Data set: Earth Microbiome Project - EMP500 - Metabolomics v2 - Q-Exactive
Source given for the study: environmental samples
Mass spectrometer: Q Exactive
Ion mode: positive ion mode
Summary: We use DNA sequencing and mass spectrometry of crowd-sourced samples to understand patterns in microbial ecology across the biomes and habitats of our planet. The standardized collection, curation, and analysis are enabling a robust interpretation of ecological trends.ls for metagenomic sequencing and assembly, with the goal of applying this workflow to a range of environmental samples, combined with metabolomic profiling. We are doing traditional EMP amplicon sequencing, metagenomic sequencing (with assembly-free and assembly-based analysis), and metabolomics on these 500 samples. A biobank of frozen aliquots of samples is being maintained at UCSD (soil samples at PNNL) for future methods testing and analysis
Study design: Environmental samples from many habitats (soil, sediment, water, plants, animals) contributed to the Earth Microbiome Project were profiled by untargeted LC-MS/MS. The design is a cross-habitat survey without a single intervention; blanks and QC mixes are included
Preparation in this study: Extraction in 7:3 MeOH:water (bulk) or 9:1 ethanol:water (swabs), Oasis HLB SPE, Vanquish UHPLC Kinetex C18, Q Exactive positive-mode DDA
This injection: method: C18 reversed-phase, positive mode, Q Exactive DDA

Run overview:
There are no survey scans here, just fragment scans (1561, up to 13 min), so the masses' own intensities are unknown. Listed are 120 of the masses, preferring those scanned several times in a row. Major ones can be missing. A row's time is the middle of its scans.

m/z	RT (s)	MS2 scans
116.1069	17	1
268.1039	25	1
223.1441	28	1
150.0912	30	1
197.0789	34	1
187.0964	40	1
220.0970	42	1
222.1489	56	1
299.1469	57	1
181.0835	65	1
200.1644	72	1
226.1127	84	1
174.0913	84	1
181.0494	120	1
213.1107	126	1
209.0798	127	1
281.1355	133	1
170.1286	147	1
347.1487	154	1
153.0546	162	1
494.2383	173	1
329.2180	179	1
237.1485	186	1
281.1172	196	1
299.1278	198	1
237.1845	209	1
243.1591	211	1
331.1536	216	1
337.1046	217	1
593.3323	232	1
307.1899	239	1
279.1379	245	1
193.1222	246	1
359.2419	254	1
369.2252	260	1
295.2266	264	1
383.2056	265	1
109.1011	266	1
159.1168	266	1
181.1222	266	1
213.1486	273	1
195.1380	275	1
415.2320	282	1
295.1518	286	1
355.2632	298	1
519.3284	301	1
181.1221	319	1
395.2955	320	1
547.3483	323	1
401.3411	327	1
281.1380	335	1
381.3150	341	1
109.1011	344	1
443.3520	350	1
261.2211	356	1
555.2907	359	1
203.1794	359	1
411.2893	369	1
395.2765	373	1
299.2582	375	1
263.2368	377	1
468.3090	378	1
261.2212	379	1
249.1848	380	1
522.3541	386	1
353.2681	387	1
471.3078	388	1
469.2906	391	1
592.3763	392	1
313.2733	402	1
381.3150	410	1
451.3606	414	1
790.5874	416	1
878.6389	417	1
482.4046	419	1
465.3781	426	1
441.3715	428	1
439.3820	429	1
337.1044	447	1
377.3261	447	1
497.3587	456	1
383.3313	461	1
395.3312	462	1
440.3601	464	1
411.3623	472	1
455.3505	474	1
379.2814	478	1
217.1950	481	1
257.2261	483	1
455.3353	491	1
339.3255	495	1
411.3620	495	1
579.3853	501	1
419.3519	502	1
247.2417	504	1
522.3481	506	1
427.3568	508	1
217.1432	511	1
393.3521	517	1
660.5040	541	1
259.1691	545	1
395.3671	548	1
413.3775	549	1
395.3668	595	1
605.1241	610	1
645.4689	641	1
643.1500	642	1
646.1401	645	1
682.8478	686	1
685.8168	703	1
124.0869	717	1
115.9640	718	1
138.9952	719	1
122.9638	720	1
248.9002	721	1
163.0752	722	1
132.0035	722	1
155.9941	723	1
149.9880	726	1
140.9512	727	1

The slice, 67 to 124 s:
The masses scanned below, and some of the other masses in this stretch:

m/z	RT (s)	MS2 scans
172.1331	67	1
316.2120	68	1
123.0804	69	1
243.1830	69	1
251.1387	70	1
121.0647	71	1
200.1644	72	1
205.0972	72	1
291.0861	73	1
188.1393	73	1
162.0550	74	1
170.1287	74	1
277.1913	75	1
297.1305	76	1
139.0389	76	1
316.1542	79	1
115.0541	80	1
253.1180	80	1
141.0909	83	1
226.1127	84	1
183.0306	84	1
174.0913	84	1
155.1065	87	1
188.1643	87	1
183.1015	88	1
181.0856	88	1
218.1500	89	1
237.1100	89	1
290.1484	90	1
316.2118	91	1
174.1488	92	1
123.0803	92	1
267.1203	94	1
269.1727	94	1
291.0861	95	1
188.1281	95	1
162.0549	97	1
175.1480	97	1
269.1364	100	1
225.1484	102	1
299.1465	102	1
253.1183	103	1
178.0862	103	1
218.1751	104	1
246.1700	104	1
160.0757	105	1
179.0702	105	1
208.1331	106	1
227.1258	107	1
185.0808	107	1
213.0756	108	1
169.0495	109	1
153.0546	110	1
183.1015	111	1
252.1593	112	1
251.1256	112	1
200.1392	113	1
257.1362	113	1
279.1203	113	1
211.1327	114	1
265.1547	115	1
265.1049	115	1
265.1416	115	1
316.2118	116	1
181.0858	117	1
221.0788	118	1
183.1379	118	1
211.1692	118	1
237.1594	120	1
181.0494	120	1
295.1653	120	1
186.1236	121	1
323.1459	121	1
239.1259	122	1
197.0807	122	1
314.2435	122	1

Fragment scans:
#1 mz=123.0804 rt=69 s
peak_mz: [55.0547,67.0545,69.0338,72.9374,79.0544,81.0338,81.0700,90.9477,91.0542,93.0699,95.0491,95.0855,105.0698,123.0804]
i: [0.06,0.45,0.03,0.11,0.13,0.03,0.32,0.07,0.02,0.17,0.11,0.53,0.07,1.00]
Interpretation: The ion is C8H11O+.
Peak assignments: m/z 123.0804 C8H11O+ (precursor); m/z 105.0698 C8H9+; m/z 95.0855 C7H11+; m/z 95.0491 C6H7O+; m/z 93.0699 C7H9+; m/z 81.0700 C6H9+; m/z 81.0338 C5H5O+; m/z 79.0544 C6H7+; m/z 69.0338 C4H5O+; m/z 67.0545 C5H7+; m/z 55.0547 C4H7+

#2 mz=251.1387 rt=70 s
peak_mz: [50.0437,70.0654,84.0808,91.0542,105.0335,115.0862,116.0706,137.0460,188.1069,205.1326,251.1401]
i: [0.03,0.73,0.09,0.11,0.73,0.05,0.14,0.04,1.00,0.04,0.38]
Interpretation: Likely formula C13H18N2O3 ([M+H]+, ion C13H19N2O3+). Class: Carboxylic acids and derivatives.
Peak assignments: m/z 251.1401 C13H19N2O3+ (precursor); m/z 205.1326 C12H17N2O+; m/z 188.1069 C12H14NO+; m/z 116.0706 C5H10NO2+; m/z 115.0862 C5H11N2O+; m/z 105.0335 C7H5O+; m/z 91.0542 C7H7+; m/z 84.0808 C5H10N+; m/z 70.0654 C4H8N+
Possible structures for C13H18N2O3 [M+H]+ (probability): 2-amino-5-[(2-phenylacetyl)amino]pentanoic acid, NC(CCCNC(=O)Cc1ccccc1)C(=O)O (in silico), p=14%; 2-amino-6-(phenylformamido)hexanoic acid, NC(CCCCNC(=O)c1ccccc1)C(=O)O, p=13%; none of these, p=73%

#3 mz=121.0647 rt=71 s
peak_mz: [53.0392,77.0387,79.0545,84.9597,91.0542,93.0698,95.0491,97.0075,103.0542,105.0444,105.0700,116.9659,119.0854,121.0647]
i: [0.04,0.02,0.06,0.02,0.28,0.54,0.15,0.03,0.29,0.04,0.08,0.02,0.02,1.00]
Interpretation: The ion is C8H9O+.
Peak assignments: m/z 121.0647 C8H9O+ (precursor); m/z 103.0542 C8H7+; m/z 95.0491 C6H7O+; m/z 93.0698 C7H9+; m/z 91.0542 C7H7+; m/z 79.0545 C6H7+; m/z 53.0392 C4H5+

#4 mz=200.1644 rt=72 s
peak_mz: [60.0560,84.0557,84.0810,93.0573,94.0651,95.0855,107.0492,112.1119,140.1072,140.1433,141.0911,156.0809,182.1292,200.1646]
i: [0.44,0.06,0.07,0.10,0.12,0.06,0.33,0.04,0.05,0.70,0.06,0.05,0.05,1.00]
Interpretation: The ion is C11H22NO2+.
Peak assignments: m/z 200.1646 C11H22NO2+ (precursor); m/z 141.0911 C8H13O2+; m/z 140.1433 C9H18N+; m/z 140.1072 C8H14NO+; m/z 112.1119 C7H14N+; m/z 107.0492 C7H7O+; m/z 95.0855 C7H11+; m/z 94.0651 C6H8N+; m/z 93.0573 C6H7N+•; m/z 84.0810 C5H10N+

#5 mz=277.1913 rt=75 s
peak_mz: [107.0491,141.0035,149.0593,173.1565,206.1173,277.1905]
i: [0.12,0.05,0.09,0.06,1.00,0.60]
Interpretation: Likely formula C16H24N2O2 ([M+H]+, ion C16H25N2O2+).
Peak assignments: m/z 277.1905 C16H25N2O2+ (precursor); m/z 206.1173 C12H16NO2+; m/z 149.0593 C9H9O2+; m/z 107.0491 C7H7O+
Possible structures for C16H24N2O2 [M+H]+ (probability): O=C(CCc1ccc(O)cc1)NCCCN1CCCC1 (in silico), p=21%; none of these, p=79%

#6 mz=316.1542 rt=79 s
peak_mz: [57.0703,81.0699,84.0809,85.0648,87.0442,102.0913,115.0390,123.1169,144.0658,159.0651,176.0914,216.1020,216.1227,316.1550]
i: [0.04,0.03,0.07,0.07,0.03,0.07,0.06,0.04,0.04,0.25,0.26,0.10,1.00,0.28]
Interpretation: The ion is C18H22NO4+.
Peak assignments: m/z 316.1550 C18H22NO4+ (precursor); m/z 216.1227 C10H18NO4+; m/z 216.1020 C13H14NO2+; m/z 176.0914 C7H14NO4+; m/z 159.0651 C7H11O4+; m/z 115.0390 C5H7O3+; m/z 102.0913 C5H12NO+; m/z 85.0648 C5H9O+; m/z 84.0809 C5H10N+; m/z 57.0703 C4H9+

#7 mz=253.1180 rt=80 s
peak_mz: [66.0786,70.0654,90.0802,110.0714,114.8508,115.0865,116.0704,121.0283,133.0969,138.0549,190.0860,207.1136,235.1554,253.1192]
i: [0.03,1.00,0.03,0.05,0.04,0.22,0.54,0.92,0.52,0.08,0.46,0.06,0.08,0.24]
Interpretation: The ion is C12H17N2O4+.
Peak assignments: m/z 253.1192 C12H17N2O4+ (precursor); m/z 207.1136 C11H15N2O2+; m/z 190.0860 C11H12NO2+; m/z 138.0549 C7H8NO2+; m/z 133.0969 C5H13N2O2+; m/z 121.0283 C7H5O2+; m/z 116.0704 C5H10NO2+; m/z 115.0865 C5H11N2O+; m/z 70.0654 C4H8N+

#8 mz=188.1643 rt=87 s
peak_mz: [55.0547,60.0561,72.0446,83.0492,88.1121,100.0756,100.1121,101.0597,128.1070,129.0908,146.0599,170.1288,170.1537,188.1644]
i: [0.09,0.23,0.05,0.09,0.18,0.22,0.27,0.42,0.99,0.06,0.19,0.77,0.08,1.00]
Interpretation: Likely formula C10H21NO2 ([M+H]+, ion C10H22NO2+).
Peak assignments: m/z 188.1644 C10H22NO2+ (precursor); m/z 170.1537 C10H20NO+; m/z 129.0908 C7H13O2+; m/z 128.1070 C7H14NO+; m/z 101.0597 C5H9O2+; m/z 100.1121 C6H14N+; m/z 100.0756 C5H10NO+; m/z 88.1121 C5H14N+; m/z 83.0492 C5H7O+; m/z 72.0446 C3H6NO+; m/z 55.0547 C4H7+
Possible structures for C10H21NO2 [M+H]+ (probability): 5-(3-methylbutylamino)pentanoic acid, CC(C)CCNCCCCC(=O)O, p=13%; 5-(pentylamino)pentanoic acid, CCCCCNCCCCC(=O)O, p=8%; 5-(pentan-2-ylamino)pentanoic acid, CCCC(C)NCCCCC(=O)O, p=4%; none of these, p=75%

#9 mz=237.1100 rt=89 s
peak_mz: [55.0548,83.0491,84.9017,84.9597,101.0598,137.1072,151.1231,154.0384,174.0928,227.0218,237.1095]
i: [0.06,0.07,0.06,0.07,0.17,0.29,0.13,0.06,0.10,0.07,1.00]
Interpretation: Fragments with one fitting formula: 101.0598 C5H9O2+, 83.0491 C5H7O+. No formula scored well. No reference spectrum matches.

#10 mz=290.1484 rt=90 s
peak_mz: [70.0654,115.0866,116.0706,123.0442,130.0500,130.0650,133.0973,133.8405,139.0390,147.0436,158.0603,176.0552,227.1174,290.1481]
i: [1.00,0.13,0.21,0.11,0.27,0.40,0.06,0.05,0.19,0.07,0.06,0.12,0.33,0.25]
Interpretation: Likely formula C15H19N3O3 ([M+H]+, ion C15H20N3O3+).
Peak assignments: m/z 290.1481 C15H20N3O3+ (precursor); m/z 227.1174 C14H15N2O+; m/z 158.0603 C10H8NO+; m/z 147.0436 C9H7O2+; m/z 139.0390 C7H7O3+; m/z 133.0973 C5H13N2O2+; m/z 130.0650 C9H8N+; m/z 130.0500 C5H8NO3+; m/z 123.0442 C7H7O2+; m/z 116.0706 C5H10NO2+; m/z 115.0866 C5H11N2O+; m/z 70.0654 C4H8N+
Possible structures for C15H19N3O3 [M+H]+ (probability): 2-amino-5-[[2-(1H-indol-3-yl)acetyl]amino]pentanoic acid, NC(CCCNC(=O)Cc1c[nH]c2ccccc12)C(=O)O (in silico), p=20%; none of these, p=80%

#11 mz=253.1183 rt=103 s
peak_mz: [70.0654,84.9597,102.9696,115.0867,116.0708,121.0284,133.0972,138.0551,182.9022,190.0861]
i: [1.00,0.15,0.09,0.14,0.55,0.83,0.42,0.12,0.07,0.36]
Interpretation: The ion is C12H17N2O4+.
Peak assignments: m/z 190.0861 C11H12NO2+; m/z 138.0551 C7H8NO2+; m/z 133.0972 C5H13N2O2+; m/z 121.0284 C7H5O2+; m/z 116.0708 C5H10NO2+; m/z 115.0867 C5H11N2O+; m/z 70.0654 C4H8N+

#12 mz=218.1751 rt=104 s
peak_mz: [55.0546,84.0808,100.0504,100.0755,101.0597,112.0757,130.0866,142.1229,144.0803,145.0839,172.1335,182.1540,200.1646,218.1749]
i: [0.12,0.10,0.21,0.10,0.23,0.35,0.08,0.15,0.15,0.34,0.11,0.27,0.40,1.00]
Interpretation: Likely formula C11H23NO3 ([M+H]+, ion C11H24NO3+).
Peak assignments: m/z 218.1749 C11H24NO3+ (precursor); m/z 200.1646 C11H22NO2+; m/z 182.1540 C11H20NO+; m/z 172.1335 C9H18NO2+; m/z 142.1229 C8H16NO+; m/z 130.0866 C6H12NO2+; m/z 112.0757 C6H10NO+; m/z 101.0597 C5H9O2+; m/z 100.0755 C5H10NO+; m/z 84.0808 C5H10N+; m/z 55.0546 C4H7+
Possible structures for C11H23NO3 [M+H]+ (probability): 5-(6-hydroxyhexylamino)pentanoic acid, O=C(O)CCCCNCCCCCCO, p=21%; 5-[(2-hydroxy-4-methylpentyl)amino]pentanoic acid, CC(C)CC(O)CNCCCCC(=O)O, p=3%; none of these, p=76%

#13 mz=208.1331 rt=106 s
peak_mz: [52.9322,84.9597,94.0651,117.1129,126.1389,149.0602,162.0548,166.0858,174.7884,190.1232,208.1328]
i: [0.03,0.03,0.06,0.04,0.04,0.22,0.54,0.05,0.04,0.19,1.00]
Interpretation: The ion is C12H18NO2+.

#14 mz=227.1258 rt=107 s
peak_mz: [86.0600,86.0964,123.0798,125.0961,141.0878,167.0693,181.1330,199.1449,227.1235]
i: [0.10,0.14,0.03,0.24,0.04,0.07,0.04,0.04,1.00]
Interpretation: Fragments with one fitting formula: 86.0964 C5H12N+. No formula scored well. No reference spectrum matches.

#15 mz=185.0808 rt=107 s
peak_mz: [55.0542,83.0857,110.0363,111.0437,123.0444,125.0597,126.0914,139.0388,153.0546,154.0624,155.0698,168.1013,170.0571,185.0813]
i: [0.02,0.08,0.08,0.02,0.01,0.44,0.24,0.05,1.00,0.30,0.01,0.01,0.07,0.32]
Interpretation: Likely formula C9H12O4 ([M+H]+, ion C9H13O4+).
Peak assignments: m/z 185.0813 C9H13O4+ (precursor); m/z 154.0624 C8H10O3+•; m/z 153.0546 C8H9O3+; m/z 139.0388 C7H7O3+; m/z 125.0597 C7H9O2+; m/z 83.0857 C6H11+
Possible structures for C9H12O4 [M+H]+ (probability): 2,4,5-trimethoxyphenol, COc1cc(OC)c(OC)cc1O, p=20%; 3,4,5-Trimethoxyphenol, COc1cc(O)cc(OC)c1OC, p=8%; none of these, p=72%

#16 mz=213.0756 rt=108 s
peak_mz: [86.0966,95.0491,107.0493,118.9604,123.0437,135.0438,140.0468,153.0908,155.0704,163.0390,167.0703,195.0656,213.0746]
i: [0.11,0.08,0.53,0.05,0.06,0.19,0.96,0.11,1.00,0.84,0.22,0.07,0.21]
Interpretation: Level 4: C10H12O5 | [M+H]+.
Peak assignments: m/z 213.0746 C10H13O5+ (precursor); m/z 195.0656 C10H11O4+; m/z 167.0703 C9H11O3+; m/z 163.0390 C9H7O3+; m/z 155.0704 C8H11O3+; m/z 140.0468 C7H8O3+•; m/z 135.0438 C8H7O2+; m/z 123.0437 C7H7O2+; m/z 107.0493 C7H7O+; m/z 95.0491 C6H7O+

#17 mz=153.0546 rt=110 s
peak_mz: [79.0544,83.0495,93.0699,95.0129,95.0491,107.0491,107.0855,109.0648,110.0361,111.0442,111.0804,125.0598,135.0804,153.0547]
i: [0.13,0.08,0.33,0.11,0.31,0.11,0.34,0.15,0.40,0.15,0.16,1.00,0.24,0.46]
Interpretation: Likely formula C8H8O3 ([M+H]+, ion C8H9O3+).
Peak assignments: m/z 153.0547 C8H9O3+ (precursor); m/z 125.0598 C7H9O2+; m/z 111.0442 C6H7O2+; m/z 110.0361 C6H6O2+•; m/z 109.0648 C7H9O+; m/z 107.0491 C7H7O+; m/z 95.0491 C6H7O+; m/z 95.0129 C5H3O2+; m/z 83.0495 C5H7O+; m/z 79.0544 C6H7+
Possible structures for C8H8O3 [M+H]+ (probability): Vanillin, COc1cc(C=O)ccc1O, p=9%; 2-Hydroxy-5-methoxybenzaldehyde, COc1ccc(O)c(C=O)c1, p=8%; Ortho-Vanillin, COc1cccc(C=O)c1O, p=5%; 2-hydroxy-4-methoxybenzaldehyde, COc1ccc(C=O)c(O)c1, p=4%; none of these, p=74%

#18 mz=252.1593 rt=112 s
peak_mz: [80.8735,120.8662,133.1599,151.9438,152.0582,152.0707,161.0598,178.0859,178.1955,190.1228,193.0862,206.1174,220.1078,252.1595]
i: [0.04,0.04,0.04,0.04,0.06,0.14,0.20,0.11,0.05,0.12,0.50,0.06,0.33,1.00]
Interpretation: Tentative composition C14H22NO3+.
Peak assignments: m/z 252.1595 C14H22NO3+ (precursor); m/z 206.1174 C12H16NO2+; m/z 193.0862 C11H13O3+; m/z 190.1228 C12H16NO+; m/z 178.0859 C10H12NO2+; m/z 152.0707 C8H10NO2+

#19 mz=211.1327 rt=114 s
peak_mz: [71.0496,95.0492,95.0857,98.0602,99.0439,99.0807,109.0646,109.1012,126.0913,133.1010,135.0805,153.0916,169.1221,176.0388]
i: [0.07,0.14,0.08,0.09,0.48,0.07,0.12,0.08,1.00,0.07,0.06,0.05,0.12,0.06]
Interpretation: Likely formula C12H18O3 ([M+H]+, ion C12H19O3+).

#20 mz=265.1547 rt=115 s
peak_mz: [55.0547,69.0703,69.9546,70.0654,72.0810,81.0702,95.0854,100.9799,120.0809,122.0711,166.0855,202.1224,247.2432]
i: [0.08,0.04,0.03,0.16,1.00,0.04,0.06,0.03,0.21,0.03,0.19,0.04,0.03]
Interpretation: Putatively Valylphenylalanine (C14H20N2O3, [M+H]+): CC(C)C(N)C(=O)NC(Cc1ccccc1)C(=O)O.
Peak assignments: m/z 166.0855 C9H12NO2+; m/z 120.0809 C8H10N+ phenylalanine immonium; m/z 72.0810 C4H10N+ valine immonium; m/z 70.0654 C4H8N+; m/z 55.0547 C4H7+

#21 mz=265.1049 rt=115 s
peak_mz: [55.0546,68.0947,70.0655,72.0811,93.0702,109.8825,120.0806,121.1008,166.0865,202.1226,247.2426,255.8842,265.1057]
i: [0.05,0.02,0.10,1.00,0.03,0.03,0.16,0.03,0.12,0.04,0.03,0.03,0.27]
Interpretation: Fragments with one fitting formula: 120.0806 C8H10N+, 72.0811 C4H10N+, 70.0655 C4H8N+, 55.0546 C4H7+. No formula scored well. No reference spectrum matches.

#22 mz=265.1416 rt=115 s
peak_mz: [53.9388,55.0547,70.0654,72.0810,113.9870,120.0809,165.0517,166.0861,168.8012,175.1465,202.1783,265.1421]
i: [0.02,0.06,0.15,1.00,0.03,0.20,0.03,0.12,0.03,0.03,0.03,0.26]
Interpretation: Fragments with one fitting formula: 120.0809 C8H10N+, 72.0810 C4H10N+, 70.0654 C4H8N+. No formula scored well. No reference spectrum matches.

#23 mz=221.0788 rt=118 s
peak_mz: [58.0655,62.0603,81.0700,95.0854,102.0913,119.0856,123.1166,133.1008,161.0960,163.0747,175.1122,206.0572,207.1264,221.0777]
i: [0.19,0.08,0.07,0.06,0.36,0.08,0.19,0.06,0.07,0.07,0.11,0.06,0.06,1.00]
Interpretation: Fragments with one fitting formula: 133.1008 C10H13+, 119.0856 C9H11+, 102.0913 C5H12NO+, 95.0854 C7H11+, 81.0700 C6H9+, 62.0603 C2H8NO+, 58.0655 C3H8N+. No formula scored well. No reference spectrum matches.

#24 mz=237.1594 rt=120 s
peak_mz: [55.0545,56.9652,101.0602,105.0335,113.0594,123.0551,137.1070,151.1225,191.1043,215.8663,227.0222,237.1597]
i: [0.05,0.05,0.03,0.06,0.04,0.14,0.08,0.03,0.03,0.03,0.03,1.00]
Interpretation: Tentative composition C13H21N2O2+.
Peak assignments: m/z 237.1597 C13H21N2O2+ (precursor); m/z 151.1225 C9H15N2+; m/z 137.1070 C8H13N2+; m/z 123.0551 C6H7N2O+; m/z 113.0594 C6H9O2+; m/z 105.0335 C7H5O+; m/z 101.0602 C5H9O2+; m/z 55.0545 C4H7+

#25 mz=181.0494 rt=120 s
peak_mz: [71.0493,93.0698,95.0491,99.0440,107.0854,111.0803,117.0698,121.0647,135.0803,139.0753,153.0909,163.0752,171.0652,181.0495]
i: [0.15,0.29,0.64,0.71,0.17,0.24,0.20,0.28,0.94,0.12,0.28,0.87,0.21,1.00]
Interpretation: The ion is C9H9O4+.

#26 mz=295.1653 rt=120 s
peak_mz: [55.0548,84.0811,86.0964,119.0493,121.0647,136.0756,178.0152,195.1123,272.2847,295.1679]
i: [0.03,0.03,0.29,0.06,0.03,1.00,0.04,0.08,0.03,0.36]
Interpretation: [M+H]+ of C15H22N2O4; probably Ile-Tyr, CCC(C)C(N)C(=O)NC(Cc1ccc(O)cc1)C(=O)O or a near isomer.
Peak assignments: m/z 295.1679 C15H23N2O4+ (precursor); m/z 195.1123 C10H15N2O2+; m/z 136.0756 C8H10NO+; m/z 119.0493 C8H7O+; m/z 86.0964 C5H12N+

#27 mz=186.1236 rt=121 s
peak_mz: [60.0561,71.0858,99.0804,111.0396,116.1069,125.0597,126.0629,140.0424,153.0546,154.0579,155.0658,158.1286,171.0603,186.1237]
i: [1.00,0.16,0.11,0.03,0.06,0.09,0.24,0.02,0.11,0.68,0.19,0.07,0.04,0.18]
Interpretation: Likely formula C8H15N3O2 ([M+H]+, ion C8H16N3O2+).
Peak assignments: m/z 186.1237 C8H16N3O2+ (precursor); m/z 158.1286 C7H16N3O+; m/z 125.0597 C7H9O2+; m/z 116.1069 C6H14NO+; m/z 99.0804 C6H11O+; m/z 71.0858 C5H11+

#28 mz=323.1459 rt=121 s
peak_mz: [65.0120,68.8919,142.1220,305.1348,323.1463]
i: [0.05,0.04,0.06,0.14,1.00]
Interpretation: Tentative composition C15H24NaO6+. This scan alone may not settle the call.

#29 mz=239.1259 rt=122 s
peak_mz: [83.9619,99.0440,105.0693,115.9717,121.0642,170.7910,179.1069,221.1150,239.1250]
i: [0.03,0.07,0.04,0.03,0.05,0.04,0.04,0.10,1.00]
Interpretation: Tentative composition C11H20NaO4+. This scan alone may not settle the call.
Peak assignments: m/z 239.1250 C11H20NaO4+ (precursor); m/z 221.1150 C11H18NaO3+; m/z 179.1069 C11H15O2+; m/z 121.0642 C8H9O+; m/z 105.0693 C8H9+; m/z 99.0440 C5H7O2+

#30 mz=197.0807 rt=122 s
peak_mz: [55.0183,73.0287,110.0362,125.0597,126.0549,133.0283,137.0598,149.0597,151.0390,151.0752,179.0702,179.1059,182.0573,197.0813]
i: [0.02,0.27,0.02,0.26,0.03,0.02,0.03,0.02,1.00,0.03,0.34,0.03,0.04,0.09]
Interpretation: [M+H]+ of C10H12O4; best candidate, uncertain: beta-Hydroxypropiovanillone, COc1cc(C(=O)CCO)ccc1O.
Peak assignments: m/z 197.0813 C10H13O4+ (precursor); m/z 179.0702 C10H11O3+; m/z 151.0390 C8H7O3+; m/z 125.0597 C7H9O2+; m/z 73.0287 C3H5O2+
Possible structures for C10H12O4 [M+H]+ (probability): beta-Hydroxypropiovanillone, COc1cc(C(=O)CCO)ccc1O, p=58%; 3-hydroxy-1-(3-hydroxy-4-methoxyphenyl)propan-1-one, COc1ccc(C(=O)CCO)cc1O, p=3%; none of these, p=39%

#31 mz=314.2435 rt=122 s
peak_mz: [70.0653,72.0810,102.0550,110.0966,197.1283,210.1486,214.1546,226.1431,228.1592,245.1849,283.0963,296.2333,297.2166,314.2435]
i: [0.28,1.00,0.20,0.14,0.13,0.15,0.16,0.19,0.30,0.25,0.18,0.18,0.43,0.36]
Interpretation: Tentative composition C16H32N3O3+.
Peak assignments: m/z 314.2435 C16H32N3O3+ (precursor); m/z 297.2166 C16H29N2O3+; m/z 296.2333 C16H30N3O2+; m/z 245.1849 C12H25N2O3+; m/z 228.1592 C12H22NO3+; m/z 226.1431 C12H20NO3+; m/z 214.1546 C10H20N3O2+; m/z 210.1486 C12H20NO2+; m/z 197.1283 C10H17N2O2+; m/z 110.0966 C7H12N+; m/z 102.0550 C4H8NO2+; m/z 72.0810 C4H10N+; m/z 70.0653 C4H8N+

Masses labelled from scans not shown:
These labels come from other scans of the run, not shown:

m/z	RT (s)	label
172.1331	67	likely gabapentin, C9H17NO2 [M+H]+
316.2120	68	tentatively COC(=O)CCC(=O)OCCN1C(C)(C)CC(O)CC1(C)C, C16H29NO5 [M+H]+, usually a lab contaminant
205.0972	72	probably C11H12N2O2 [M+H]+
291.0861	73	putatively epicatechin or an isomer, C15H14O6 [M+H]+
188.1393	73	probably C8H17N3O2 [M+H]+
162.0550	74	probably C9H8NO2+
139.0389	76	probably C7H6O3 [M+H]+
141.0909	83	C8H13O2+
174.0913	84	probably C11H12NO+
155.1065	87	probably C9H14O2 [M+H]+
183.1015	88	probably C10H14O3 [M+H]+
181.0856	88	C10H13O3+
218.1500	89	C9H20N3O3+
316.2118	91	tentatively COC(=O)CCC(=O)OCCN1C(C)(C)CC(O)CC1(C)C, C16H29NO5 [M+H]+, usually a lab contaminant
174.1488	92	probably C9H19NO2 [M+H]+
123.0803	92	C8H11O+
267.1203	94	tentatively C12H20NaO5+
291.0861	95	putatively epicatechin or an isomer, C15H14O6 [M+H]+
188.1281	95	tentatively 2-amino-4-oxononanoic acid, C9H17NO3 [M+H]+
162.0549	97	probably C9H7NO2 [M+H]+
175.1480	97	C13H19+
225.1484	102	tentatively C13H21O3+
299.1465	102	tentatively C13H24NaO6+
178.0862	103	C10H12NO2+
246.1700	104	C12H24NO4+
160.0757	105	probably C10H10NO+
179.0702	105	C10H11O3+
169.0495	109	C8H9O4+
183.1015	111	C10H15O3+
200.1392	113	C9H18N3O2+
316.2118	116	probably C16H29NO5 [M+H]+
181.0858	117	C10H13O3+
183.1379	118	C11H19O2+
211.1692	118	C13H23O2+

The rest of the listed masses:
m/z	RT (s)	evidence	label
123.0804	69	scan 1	C8H11O+
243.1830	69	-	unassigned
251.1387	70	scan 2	probably C13H18N2O3 [M+H]+
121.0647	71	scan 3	C8H9O+
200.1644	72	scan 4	C11H22NO2+
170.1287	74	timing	probably [M+H-H2O]+ of the molecule that gives 188.1393 (C8H17N3O2)
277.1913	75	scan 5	probably C16H24N2O2 [M+H]+
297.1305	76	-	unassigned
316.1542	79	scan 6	C18H22NO4+
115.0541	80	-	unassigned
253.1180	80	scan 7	C12H17N2O4+
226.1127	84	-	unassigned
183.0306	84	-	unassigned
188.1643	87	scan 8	probably C10H21NO2 [M+H]+
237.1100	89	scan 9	unassigned
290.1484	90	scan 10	probably C15H19N3O3 [M+H]+
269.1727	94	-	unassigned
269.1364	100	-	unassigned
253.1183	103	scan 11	C12H17N2O4+
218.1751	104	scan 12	probably C11H23NO3 [M+H]+
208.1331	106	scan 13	probably C12H18NO2+
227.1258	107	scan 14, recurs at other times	unassigned (perhaps background, or a peak's tail)
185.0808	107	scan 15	probably C9H12O4 [M+H]+
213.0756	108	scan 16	probably C10H12O5 [M+H]+
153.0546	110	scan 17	probably C8H8O3 [M+H]+
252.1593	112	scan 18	tentatively C14H22NO3+
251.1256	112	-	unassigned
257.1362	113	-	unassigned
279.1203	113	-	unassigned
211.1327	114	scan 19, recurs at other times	probably C12H18O3 [M+H]+ (perhaps background, or a peak's tail)
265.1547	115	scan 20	putatively Valylphenylalanine, C14H20N2O3 [M+H]+
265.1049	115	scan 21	unassigned
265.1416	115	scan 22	unassigned
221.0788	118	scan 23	unassigned
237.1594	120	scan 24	tentatively C13H21N2O2+
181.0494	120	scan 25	probably C9H9O4+
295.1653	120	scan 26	likely Ile-Tyr or an isomer, C15H22N2O4 [M+H]+
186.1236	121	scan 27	probably C8H15N3O2 [M+H]+
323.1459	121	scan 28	tentatively C15H24NaO6+
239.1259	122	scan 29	tentatively C11H20NaO4+
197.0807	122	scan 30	tentatively beta-Hydroxypropiovanillone, C10H12O4 [M+H]+
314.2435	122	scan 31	tentatively C16H32N3O3+

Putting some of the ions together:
- At 73 s, 2 masses probably come from one molecule, C8H17N3O2: 188.1393 [M+H]+ and 170.1287 [M+H-H2O]+.